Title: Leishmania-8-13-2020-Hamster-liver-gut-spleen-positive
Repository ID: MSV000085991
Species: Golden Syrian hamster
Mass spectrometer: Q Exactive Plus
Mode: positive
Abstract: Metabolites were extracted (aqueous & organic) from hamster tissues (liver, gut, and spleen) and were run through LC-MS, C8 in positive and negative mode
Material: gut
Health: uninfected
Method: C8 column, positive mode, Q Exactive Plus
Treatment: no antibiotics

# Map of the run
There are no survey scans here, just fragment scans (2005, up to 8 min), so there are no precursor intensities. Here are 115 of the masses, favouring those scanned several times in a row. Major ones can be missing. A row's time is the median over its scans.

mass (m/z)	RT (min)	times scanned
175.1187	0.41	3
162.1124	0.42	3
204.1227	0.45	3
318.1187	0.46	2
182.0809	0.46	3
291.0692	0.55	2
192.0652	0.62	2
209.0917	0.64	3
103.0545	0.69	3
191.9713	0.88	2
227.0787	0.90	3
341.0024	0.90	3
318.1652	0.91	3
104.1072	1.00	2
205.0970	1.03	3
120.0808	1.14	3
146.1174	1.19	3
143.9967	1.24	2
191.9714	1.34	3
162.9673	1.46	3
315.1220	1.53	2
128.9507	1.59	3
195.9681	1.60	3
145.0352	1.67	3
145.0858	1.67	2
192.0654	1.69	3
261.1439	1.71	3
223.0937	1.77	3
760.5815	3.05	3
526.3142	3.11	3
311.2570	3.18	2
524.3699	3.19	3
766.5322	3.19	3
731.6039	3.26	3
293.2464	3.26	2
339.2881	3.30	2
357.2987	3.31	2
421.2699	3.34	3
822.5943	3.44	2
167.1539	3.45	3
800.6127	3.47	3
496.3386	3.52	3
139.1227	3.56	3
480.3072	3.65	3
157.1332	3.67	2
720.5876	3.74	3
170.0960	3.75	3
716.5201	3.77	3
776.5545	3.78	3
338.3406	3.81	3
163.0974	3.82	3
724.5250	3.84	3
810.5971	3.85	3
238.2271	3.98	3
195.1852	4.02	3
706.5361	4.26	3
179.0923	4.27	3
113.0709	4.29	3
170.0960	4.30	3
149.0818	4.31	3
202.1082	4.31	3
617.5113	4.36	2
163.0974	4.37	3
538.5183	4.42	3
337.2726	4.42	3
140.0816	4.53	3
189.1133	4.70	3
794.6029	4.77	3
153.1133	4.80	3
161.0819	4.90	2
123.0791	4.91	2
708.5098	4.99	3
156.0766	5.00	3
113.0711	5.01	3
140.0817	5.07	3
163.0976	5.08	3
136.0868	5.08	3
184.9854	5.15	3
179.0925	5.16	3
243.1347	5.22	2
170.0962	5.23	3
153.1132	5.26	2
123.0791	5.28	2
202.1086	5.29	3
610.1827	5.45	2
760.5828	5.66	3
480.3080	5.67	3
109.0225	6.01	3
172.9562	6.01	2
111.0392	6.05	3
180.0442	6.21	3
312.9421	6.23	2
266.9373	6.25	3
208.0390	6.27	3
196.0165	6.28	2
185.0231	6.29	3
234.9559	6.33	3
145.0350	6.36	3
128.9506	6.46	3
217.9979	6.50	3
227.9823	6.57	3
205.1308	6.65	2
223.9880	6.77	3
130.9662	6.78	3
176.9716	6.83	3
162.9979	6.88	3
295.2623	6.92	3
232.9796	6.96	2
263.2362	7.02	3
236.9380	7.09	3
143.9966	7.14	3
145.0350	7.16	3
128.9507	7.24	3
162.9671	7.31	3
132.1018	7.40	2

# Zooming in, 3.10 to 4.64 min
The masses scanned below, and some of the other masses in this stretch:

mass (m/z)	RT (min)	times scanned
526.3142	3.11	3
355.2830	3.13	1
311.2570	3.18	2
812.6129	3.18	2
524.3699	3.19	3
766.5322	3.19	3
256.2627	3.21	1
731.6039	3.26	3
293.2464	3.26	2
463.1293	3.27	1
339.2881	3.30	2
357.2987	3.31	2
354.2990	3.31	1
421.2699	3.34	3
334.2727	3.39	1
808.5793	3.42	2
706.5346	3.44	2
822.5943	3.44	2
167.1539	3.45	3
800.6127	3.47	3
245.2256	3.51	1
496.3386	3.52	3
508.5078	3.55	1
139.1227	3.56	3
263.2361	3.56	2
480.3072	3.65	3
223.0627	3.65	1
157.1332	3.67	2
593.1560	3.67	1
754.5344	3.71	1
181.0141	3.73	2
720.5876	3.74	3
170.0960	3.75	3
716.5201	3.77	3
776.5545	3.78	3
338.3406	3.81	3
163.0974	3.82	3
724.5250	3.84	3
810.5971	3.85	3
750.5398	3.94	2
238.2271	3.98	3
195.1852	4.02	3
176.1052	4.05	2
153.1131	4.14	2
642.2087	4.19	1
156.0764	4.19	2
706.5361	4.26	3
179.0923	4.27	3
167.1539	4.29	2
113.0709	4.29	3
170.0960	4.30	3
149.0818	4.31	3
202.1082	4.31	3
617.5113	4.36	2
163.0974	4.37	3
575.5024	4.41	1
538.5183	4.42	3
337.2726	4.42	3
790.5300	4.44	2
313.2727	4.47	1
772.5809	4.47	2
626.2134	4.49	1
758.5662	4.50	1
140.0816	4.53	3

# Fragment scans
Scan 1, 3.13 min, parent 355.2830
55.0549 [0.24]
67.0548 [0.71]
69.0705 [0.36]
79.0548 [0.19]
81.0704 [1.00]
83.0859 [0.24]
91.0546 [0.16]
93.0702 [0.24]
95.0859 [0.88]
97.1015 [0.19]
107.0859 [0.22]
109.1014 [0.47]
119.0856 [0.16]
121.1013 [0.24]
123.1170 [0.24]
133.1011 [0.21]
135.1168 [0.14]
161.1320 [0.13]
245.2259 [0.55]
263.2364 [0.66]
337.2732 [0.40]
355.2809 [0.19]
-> Likely formula C21H38O4 ([M+H]+, ion C21H39O4+). Estimated probability 0.97.
Peaks:
  337.2732: C21H37O3+ (loss of H2O)
  263.2364: C18H31O+ (loss of C3H8O3)
  245.2259: C18H29+
  161.1320: C12H17+
  135.1168: C10H15+
  133.1011: C10H13+
  123.1170: C9H15+
  121.1013: C9H13+
  119.0856: C9H11+
  109.1014: C8H13+
  107.0859: C8H11+
  97.1015: C7H13+
  95.0859: C7H11+
  93.0702: C7H9+
  91.0546: C7H7+
  83.0859: C6H11+
  81.0704: C6H9+
  79.0548: C6H7+
  69.0705: C5H9+
  67.0548: C5H7+
  55.0549: C4H7+

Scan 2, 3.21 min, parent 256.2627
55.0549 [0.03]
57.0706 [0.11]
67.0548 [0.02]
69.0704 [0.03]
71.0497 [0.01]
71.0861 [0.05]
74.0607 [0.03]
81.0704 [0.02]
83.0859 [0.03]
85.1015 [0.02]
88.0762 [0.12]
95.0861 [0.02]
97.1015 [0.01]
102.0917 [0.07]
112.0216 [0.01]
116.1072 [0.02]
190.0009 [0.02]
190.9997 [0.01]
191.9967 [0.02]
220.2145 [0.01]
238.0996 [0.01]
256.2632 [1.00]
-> Level 2: Palmitamide | C16H33NO | [M+H]+ | CCCCCCCCCCCCCCCC(N)=O Chain, branch and double-bond positions are not determined. (Fatty Acyls).
Peaks:
  256.2632: C16H34NO+ (precursor)
  116.1072: C6H14NO+ (loss of C10H20)
  102.0917: C5H12NO+ (loss of C11H22)
  97.1015: C7H13+ (loss of C9H21NO)
  95.0861: C7H11+
  88.0762: C4H10NO+ (loss of C12H24)
  85.1015: C6H13+ (loss of C10H21NO)
  83.0859: C6H11+ (loss of C10H23NO)
  81.0704: C6H9+
  74.0607: C3H8NO+ (loss of C13H26)
  71.0861: C5H11+ (loss of C11H23NO)
  71.0497: C4H7O+ (loss of C12H27N)
  69.0704: C5H9+ (loss of C11H25NO)
  67.0548: C5H7+
  57.0706: C4H9+ (loss of C12H25NO)
  55.0549: C4H7+

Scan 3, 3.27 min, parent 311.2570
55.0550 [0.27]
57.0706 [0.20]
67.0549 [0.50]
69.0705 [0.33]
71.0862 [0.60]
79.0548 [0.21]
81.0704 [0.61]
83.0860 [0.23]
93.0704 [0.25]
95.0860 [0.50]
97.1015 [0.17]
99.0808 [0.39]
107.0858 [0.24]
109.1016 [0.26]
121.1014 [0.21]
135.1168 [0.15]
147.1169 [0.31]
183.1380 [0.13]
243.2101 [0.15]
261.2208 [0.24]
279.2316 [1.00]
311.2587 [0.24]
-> Ion formula C19H35O3+; adduct and structure open. Estimated probability 1.00. Class: Fatty Acyls.
Peaks:
  311.2587: C19H35O3+ (precursor)
  279.2316: C18H31O2+ (loss of CH4O)
  261.2208: C18H29O+
  183.1380: C11H19O2+ (loss of C8H16O)
  147.1169: C11H15+
  135.1168: C10H15+ (loss of C9H20O3)
  121.1014: C9H13+ (loss of C10H22O3)
  109.1016: C8H13+
  107.0858: C8H11+
  99.0808: C6H11O+
  97.1015: C7H13+
  95.0860: C7H11+
  93.0704: C7H9+
  83.0860: C6H11+
  81.0704: C6H9+
  79.0548: C6H7+
  71.0862: C5H11+
  69.0705: C5H9+
  67.0549: C5H7+
  57.0706: C4H9+
  55.0550: C4H7+

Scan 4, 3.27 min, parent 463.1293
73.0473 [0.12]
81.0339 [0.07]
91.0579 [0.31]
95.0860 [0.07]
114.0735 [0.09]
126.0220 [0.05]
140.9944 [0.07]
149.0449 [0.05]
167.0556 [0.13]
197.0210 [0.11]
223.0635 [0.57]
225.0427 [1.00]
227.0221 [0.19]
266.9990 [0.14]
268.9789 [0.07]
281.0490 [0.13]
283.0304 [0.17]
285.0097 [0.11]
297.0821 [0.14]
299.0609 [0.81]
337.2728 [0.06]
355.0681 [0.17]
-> [M+H-2H2O]+ of C23H25F3N2O5S; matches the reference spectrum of CC1CN(c2ccc(OC(F)(F)F)cc2)CC(C)N1S(=O)(=O)c1cccc2c1CC(C(=O)O)C2.
Peaks:
  297.0821: C20H10FN2+
  283.0304: C15H9NO3S+•
  91.0579: C4H11S+

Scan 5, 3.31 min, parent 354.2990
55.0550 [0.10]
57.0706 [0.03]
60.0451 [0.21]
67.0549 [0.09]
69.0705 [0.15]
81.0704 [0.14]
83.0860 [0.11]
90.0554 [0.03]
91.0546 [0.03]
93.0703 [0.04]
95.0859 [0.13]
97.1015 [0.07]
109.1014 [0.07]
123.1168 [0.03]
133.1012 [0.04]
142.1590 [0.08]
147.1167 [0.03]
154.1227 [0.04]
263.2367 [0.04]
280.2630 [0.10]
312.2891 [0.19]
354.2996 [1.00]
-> Ion formula C21H40NO3+; adduct and structure open. Estimated probability 1.00. Class: Fatty Acyls.
Peaks:
  354.2996: C21H40NO3+ (precursor)
  312.2891: C19H38NO2+ (loss of C2H2O)
  280.2630: C18H34NO+ (loss of C3H6O2)
  263.2367: C18H31O+ (loss of C3H9NO2)
  154.1227: C9H16NO+
  147.1167: C11H15+
  142.1590: C9H20N+
  133.1012: C10H13+
  123.1168: C9H15+
  109.1014: C8H13+
  97.1015: C7H13+
  95.0859: C7H11+
  93.0703: C7H9+
  91.0546: C7H7+
  90.0554: C3H8NO2+
  83.0860: C6H11+
  81.0704: C6H9+
  69.0705: C5H9+
  67.0549: C5H7+
  60.0451: C2H6NO+
  57.0706: C4H9+
  55.0550: C4H7+

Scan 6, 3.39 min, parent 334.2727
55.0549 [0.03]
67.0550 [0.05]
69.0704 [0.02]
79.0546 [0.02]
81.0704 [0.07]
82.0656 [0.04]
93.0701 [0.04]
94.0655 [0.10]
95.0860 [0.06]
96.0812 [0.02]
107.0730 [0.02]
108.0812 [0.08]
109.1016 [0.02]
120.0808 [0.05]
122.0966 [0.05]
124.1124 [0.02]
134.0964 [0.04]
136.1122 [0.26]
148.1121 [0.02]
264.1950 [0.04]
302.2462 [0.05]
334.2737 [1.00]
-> Ion formula C21H36NO2+; adduct and structure open. Estimated probability 0.98.
Peaks:
  334.2737: C21H36NO2+ (precursor)
  148.1121: C10H14N+ (loss of C11H22O2)
  136.1122: C9H14N+ (loss of C12H22O2)
  134.0964: C9H12N+
  124.1124: C8H14N+
  122.0966: C8H12N+
  120.0808: C8H10N+
  109.1016: C8H13+
  108.0812: C7H10N+
  96.0812: C6H10N+
  95.0860: C7H11+
  94.0655: C6H8N+
  93.0701: C7H9+
  82.0656: C5H8N+
  81.0704: C6H9+
  79.0546: C6H7+
  69.0704: C5H9+
  67.0550: C5H7+
  55.0549: C4H7+

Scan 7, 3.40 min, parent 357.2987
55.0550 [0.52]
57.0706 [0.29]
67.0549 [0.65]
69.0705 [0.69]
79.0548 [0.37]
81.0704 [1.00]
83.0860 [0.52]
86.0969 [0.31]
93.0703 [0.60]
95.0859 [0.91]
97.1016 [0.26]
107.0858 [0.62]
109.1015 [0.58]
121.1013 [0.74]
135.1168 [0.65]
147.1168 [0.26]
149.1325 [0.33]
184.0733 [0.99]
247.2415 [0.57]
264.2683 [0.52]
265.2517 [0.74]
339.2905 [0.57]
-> Neutral losses: H2O to 339.2905. Low-mass fragments fit 149.1325 C11H17+, 147.1168 C11H15+, 135.1168 C10H15+, 121.1013 C9H13+, 109.1015 C8H13+, 107.0858 C8H11+, 97.1016 C7H13+, 95.0859 C7H11+, 93.0703 C7H9+, 86.0969 C5H12N+, 83.0860 C6H11+, 81.0704 C6H9+, 79.0548 C6H7+, 69.0705 C5H9+, 67.0549 C5H7+, 57.0706 C4H9+, 55.0550 C4H7+.

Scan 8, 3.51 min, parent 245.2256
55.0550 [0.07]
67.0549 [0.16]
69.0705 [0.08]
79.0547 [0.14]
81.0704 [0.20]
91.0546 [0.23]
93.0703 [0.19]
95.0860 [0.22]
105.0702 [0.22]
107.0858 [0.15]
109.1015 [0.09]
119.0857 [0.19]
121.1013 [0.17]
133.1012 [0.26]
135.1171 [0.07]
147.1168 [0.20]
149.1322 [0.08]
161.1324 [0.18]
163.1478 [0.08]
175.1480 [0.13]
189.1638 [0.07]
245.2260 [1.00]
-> Level 4: C18H29+.
Peaks:
  245.2260: C18H29+ (precursor)
  189.1638: C14H21+ (loss of C4H8)
  175.1480: C13H19+ (loss of C5H10)
  163.1478: C12H19+ (loss of C6H10)
  161.1324: C12H17+ (loss of C6H12)
  149.1322: C11H17+ (loss of C7H12)
  147.1168: C11H15+ (loss of C7H14)
  135.1171: C10H15+ (loss of C8H14)
  133.1012: C10H13+ (loss of C8H16)
  121.1013: C9H13+ (loss of C9H16)
  119.0857: C9H11+ (loss of C9H18)
  109.1015: C8H13+ (loss of C10H16)
  107.0858: C8H11+ (loss of C10H18)
  105.0702: C8H9+ (loss of C10H20)
  95.0860: C7H11+ (loss of C11H18)
  93.0703: C7H9+ (loss of C11H20)
  91.0546: C7H7+ (loss of C11H22)
  81.0704: C6H9+ (loss of C12H20)
  79.0547: C6H7+ (loss of C12H22)
  69.0705: C5H9+ (loss of C13H20)
  67.0549: C5H7+ (loss of C13H22)
  55.0550: C4H7+ (loss of C14H22)

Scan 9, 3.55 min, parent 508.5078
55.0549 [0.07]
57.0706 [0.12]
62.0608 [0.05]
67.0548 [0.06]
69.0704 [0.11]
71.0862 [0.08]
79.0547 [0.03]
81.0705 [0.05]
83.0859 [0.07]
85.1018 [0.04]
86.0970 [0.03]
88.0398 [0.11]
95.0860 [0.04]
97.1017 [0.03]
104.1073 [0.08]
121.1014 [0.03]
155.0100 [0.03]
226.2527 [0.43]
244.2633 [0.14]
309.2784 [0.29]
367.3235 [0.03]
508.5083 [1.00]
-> Best ion formula, uncertain: C33H66NO2+. Estimated probability 0.54.
Peaks:
  508.5083: C33H66NO2+ (precursor)
  309.2784: C20H37O2+ (loss of C13H29N)
  244.2633: C15H34NO+
  226.2527: C15H32N+
  121.1014: C9H13+
  104.1073: C5H14NO+
  97.1017: C7H13+
  95.0860: C7H11+
  88.0398: C3H6NO2+
  86.0970: C5H12N+
  85.1018: C6H13+
  83.0859: C6H11+
  81.0705: C6H9+
  79.0547: C6H7+
  71.0862: C5H11+
  69.0704: C5H9+
  67.0548: C5H7+
  62.0608: C2H8NO+
  57.0706: C4H9+
  55.0549: C4H7+

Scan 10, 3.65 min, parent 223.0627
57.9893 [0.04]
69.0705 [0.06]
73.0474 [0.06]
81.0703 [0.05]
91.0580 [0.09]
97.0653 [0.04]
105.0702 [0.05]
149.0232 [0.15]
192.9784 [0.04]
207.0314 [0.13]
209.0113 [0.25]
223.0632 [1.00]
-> Reads as metal adduct ion. Estimated probability 0.55.

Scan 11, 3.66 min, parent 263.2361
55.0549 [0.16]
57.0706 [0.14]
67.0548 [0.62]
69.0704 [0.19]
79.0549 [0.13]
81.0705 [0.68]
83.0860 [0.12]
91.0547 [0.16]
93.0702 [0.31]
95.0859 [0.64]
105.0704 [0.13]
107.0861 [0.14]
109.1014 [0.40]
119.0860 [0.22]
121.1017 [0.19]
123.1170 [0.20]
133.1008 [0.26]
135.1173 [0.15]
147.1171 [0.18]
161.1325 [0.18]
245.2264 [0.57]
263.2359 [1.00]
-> C18H30O, seen as [M+H]+. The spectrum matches 2,4,6-Tri-tert-butylphenol, CC(C)(C)c1cc(C(C)(C)C)c(O)c(C(C)(C)C)c1 (MSI level 2). Belongs to Benzenoids / Benzene and substituted derivatives.
Peaks:
  263.2359: C18H31O+ (precursor)
  245.2264: C18H29+ (loss of H2O)
  161.1325: C12H17+ (loss of C6H14O)
  147.1171: C11H15+ (loss of C7H16O)
  135.1173: C10H15+ (loss of C8H16O)
  133.1008: C10H13+ (loss of C8H18O)
  123.1170: C9H15+ (loss of C9H16O)
  121.1017: C9H13+ (loss of C9H18O)
  119.0860: C9H11+ (loss of C9H20O)
  109.1014: C8H13+ (loss of C10H18O)
  107.0861: C8H11+ (loss of C10H20O)
  105.0704: C8H9+ (loss of C10H22O)
  95.0859: C7H11+ (loss of C11H20O)
  93.0702: C7H9+ (loss of C11H22O)
  91.0547: C7H7+ (loss of C11H24O)
  83.0860: C6H11+ (loss of C12H20O)
  81.0705: C6H9+ (loss of C12H22O)
  79.0549: C6H7+ (loss of C12H24O)
  69.0704: C5H9+ (loss of C13H22O)
  67.0548: C5H7+ (loss of C13H24O)
  57.0706: C4H9+ (*C(C)(C)C)
  55.0549: C4H7+

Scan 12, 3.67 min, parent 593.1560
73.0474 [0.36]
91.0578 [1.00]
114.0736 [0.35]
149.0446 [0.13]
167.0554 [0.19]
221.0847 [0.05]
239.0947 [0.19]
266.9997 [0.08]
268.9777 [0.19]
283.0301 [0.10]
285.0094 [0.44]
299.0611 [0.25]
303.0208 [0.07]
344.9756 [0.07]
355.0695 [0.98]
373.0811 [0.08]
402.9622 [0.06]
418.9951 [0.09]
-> Reads as siloxane background ion. Estimated probability 0.95.

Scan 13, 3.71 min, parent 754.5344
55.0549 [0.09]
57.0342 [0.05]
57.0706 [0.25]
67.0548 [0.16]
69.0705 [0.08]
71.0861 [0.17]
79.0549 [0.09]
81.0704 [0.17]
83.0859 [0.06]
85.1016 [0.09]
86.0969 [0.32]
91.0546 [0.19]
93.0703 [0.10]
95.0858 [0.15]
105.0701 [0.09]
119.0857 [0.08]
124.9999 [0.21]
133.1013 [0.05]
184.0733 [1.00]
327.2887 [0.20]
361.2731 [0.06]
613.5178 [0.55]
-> Ion formula C42H77NO8P+; adduct and structure open. Estimated probability 1.00. Class: Glycerophospholipids.
Peaks:
  613.5178: C40H69O4+ (loss of C2H8NO4P)
  361.2731: C23H37O3+
  327.2887: C20H39O3+
  184.0733: C5H15NO4P+
  133.1013: C10H13+
  124.9999: C2H6O4P+
  119.0857: C9H11+
  105.0701: C8H9+
  95.0858: C7H11+
  93.0703: C7H9+
  91.0546: C7H7+
  86.0969: C5H12N+
  85.1016: C6H13+
  83.0859: C6H11+
  81.0704: C6H9+
  79.0549: C6H7+
  71.0861: C5H11+
  69.0705: C5H9+
  67.0548: C5H7+
  57.0706: C4H9+
  57.0342: C3H5O+
  55.0549: C4H7+

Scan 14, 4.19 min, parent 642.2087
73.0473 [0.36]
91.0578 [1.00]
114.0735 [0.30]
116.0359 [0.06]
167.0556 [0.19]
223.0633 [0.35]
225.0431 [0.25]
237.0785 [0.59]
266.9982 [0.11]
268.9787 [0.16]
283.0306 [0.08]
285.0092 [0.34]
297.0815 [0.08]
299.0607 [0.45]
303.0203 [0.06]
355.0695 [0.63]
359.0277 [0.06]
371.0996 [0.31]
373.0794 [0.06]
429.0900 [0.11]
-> Reads as siloxane background ion. Estimated probability 0.95.

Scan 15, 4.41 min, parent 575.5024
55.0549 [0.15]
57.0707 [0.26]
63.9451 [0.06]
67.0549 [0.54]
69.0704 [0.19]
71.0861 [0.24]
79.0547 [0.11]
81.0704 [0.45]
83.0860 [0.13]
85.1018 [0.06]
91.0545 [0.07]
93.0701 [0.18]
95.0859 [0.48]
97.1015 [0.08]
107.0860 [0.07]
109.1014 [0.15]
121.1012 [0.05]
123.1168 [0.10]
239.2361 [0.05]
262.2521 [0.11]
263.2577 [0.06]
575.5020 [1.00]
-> Likely formula C37H68O5 ([M+H-H2O]+, ion C37H67O4+). Estimated probability 0.92. Class: Glycerolipids.
Peaks:
  575.5020: C37H67O4+ (precursor)
  123.1168: C9H15+
  121.1012: C9H13+
  109.1014: C8H13+
  107.0860: C8H11+
  97.1015: C7H13+
  95.0859: C7H11+
  93.0701: C7H9+
  91.0545: C7H7+
  85.1018: C6H13+
  83.0860: C6H11+
  81.0704: C6H9+
  79.0547: C6H7+
  71.0861: C5H11+
  69.0704: C5H9+
  67.0549: C5H7+
  57.0707: C4H9+
  55.0549: C4H7+

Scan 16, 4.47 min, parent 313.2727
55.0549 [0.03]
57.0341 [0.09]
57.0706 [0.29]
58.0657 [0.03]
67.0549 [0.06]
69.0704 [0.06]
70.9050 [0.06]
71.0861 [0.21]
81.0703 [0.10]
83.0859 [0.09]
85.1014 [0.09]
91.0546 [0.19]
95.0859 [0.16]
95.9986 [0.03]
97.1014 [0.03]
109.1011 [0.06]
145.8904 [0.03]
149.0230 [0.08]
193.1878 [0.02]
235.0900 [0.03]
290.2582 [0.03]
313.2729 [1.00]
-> Tentatively the lipid MG 16:0 (C19H38O4, [M+H-H2O]+). Estimated probability 0.58.
Peaks:
  313.2729: C19H37O3+ (precursor)
  109.1011: C8H13+
  97.1014: C7H13+
  95.0859: C7H11+
  91.0546: C7H7+
  85.1014: C6H13+
  83.0859: C6H11+
  81.0703: C6H9+
  71.0861: C5H11+
  69.0704: C5H9+
  67.0549: C5H7+
  57.0706: C4H9+
  57.0341: C3H5O+
  55.0549: C4H7+

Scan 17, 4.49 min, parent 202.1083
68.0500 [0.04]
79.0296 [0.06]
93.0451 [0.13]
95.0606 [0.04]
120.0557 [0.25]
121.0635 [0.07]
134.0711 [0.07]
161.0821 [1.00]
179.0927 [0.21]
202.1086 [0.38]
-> Ion formula C10H12N5+; adduct and structure open. Estimated probability 0.99.
Peaks:
  202.1086: C10H12N5+ (precursor)
  161.0821: C8H9N4+ (loss of C2H3N)
  134.0711: C7H8N3+ (loss of C3H4N2)
  120.0557: C6H6N3+ (loss of C4H6N2)
  95.0606: C5H7N2+ (loss of C5H5N3)
  93.0451: C5H5N2+ (loss of C5H7N3)
  79.0296: C4H3N2+ (loss of C6H9N3)
  68.0500: C4H6N+ (loss of C6H6N4)

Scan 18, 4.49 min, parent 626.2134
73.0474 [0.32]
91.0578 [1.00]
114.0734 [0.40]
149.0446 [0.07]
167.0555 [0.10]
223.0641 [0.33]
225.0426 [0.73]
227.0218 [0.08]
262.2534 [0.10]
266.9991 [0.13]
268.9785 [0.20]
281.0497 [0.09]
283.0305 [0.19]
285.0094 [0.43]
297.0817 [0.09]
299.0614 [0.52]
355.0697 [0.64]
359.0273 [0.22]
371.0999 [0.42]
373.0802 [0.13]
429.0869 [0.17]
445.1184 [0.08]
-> Reads as siloxane background ion. Estimated probability 0.95.

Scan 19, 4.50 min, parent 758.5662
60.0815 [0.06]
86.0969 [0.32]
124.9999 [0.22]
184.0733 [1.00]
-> PC 34:2, C42H80NO8P, [M+H]+; phosphatidylcholine by its class-specific fragments.
Peaks:
  184.0733: C5H15NO4P+
  124.9999: C2H6O4P+
  86.0969: C5H12N+
  60.0815: C3H10N+

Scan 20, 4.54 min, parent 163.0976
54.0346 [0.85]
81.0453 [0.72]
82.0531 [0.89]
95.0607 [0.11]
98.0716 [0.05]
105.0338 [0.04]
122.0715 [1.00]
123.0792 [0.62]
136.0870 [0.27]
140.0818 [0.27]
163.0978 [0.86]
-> Ion formula C8H11N4+; adduct and structure open. Estimated probability 1.00.
Peaks:
  163.0978: C8H11N4+ (precursor)
  136.0870: C7H10N3+ (loss of HCN)
  123.0792: C6H9N3+•
  122.0715: C6H8N3+ (loss of C2H3N)
  98.0716: C4H8N3+ (loss of C4H3N)
  95.0607: C5H7N2+ (loss of C3H4N2)
  81.0453: C4H5N2+ (loss of C4H6N2)
  54.0346: C3H4N+ (loss of C5H7N3)

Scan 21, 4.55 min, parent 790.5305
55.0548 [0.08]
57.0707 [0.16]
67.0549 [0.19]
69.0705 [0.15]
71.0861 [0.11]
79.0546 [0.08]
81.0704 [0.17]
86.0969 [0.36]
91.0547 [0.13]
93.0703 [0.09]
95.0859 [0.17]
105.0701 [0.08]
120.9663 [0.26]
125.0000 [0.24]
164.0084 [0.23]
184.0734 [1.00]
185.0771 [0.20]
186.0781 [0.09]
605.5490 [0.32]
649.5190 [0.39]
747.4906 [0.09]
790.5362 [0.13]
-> Ion formula C43H78NNaO8P+; adduct and structure open. Estimated probability 0.95. Class: Glycerophospholipids. Another ion of the same compound would help confirm this.
Peaks:
  790.5362: C43H78NNaO8P+ (precursor)
  164.0084: C2H8NNaO4P+
  105.0701: C8H9+
  95.0859: C7H11+
  93.0703: C7H9+
  91.0547: C7H7+
  86.0969: C5H12N+
  81.0704: C6H9+
  79.0546: C6H7+
  71.0861: C5H11+
  69.0705: C5H9+
  67.0549: C5H7+
  57.0707: C4H9+
  55.0548: C4H7+

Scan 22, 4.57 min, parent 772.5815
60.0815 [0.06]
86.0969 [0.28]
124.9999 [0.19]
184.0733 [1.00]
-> Ion formula C43H83NO8P+; adduct and structure open. Estimated probability 0.99. Class: Glycerophospholipids.
Peaks:
  184.0733: C5H15NO4P+
  124.9999: C2H6O4P+
  86.0969: C5H12N+
  60.0815: C3H10N+

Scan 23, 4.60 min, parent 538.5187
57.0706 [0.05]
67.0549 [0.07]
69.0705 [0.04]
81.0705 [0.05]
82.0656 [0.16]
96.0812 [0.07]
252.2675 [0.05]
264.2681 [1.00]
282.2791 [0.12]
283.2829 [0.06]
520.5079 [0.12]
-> Cer 18:1;O2/16:0, C34H67NO3, [M+H]+; ceramide by its class-specific fragments.
Peaks:
  520.5079: C34H66NO2+ (loss of H2O)
  282.2791: C18H36NO+
  264.2681: C18H34N+
  96.0812: C6H10N+
  82.0656: C5H8N+
  81.0705: C6H9+
  69.0705: C5H9+
  67.0549: C5H7+
  57.0706: C4H9+

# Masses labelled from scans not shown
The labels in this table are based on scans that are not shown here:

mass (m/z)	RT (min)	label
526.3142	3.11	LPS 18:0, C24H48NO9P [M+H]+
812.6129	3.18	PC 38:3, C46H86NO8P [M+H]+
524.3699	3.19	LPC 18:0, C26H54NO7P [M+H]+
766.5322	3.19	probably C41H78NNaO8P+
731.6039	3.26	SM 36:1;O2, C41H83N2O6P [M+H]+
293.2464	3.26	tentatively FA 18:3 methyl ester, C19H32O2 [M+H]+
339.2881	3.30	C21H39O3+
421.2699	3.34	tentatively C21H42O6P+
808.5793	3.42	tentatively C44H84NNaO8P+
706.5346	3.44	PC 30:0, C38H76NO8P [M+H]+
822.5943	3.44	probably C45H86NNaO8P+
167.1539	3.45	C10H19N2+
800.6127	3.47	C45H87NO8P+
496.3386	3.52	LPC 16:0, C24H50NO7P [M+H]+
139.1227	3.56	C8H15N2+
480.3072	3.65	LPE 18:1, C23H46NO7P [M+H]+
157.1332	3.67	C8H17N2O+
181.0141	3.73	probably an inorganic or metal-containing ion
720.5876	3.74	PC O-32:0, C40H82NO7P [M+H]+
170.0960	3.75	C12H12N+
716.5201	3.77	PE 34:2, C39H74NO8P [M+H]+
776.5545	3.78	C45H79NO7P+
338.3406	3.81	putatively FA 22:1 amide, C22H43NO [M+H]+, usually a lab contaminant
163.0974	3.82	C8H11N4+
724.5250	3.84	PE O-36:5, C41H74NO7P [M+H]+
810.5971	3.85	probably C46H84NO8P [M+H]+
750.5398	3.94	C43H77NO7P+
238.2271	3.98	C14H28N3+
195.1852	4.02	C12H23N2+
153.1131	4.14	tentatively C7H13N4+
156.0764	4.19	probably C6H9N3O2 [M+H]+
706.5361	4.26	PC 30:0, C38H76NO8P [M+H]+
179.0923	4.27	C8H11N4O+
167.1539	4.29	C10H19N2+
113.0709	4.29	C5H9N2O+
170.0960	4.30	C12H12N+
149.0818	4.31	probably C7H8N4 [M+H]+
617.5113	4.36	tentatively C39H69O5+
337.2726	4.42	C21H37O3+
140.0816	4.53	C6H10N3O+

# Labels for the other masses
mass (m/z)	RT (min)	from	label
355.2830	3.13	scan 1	probably C21H38O4 [M+H]+
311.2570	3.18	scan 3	C19H35O3+
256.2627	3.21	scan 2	putatively Palmitamide or an isomer, C16H33NO [M+H]+, usually a lab contaminant
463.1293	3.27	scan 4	putatively CC1CN(c2ccc(OC(F)(F)F)cc2)CC(C)N1S(=O)(=O)c1cccc2c1CC(C(=O)O)C2, C23H25F3N2O5S [M+H-2H2O]+
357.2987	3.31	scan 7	not assigned
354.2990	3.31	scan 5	C21H40NO3+
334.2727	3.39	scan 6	C21H36NO2+
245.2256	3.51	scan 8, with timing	probably [M+H-H2O]+ of the molecule that gives 263.2361 (putatively 2,4,6-Tri-tert-butylphenol), usually a lab contaminant
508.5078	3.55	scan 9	tentatively C33H66NO2+
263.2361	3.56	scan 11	putatively 2,4,6-Tri-tert-butylphenol, C18H30O [M+H]+, usually a lab contaminant
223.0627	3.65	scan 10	probably a metal adduct ion
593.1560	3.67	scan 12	probably a siloxane background ion
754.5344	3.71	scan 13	C42H77NO8P+
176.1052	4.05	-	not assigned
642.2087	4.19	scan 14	probably a siloxane background ion
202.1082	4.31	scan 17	C10H12N5+
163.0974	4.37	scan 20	C8H11N4+
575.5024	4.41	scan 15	probably C37H68O5 [M+H-H2O]+
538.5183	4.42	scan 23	Cer 18:1;O2/16:0, C34H67NO3 [M+H]+
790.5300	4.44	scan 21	probably C43H78NNaO8P+
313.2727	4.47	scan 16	tentatively MG 16:0, C19H38O4 [M+H-H2O]+
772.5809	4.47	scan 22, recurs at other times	C43H83NO8P+ (perhaps background, or a peak's tail)
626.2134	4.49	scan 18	probably a siloxane background ion
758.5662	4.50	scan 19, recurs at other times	PC 34:2, C42H80NO8P [M+H]+ (perhaps background, or a peak's tail)

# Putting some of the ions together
- At 3.56 min, 2 masses probably come from one molecule, putatively 2,4,6-Tri-tert-butylphenol (C18H30O), usually a lab contaminant: 263.2361 [M+H]+ and 245.2256 [M+H-H2O]+.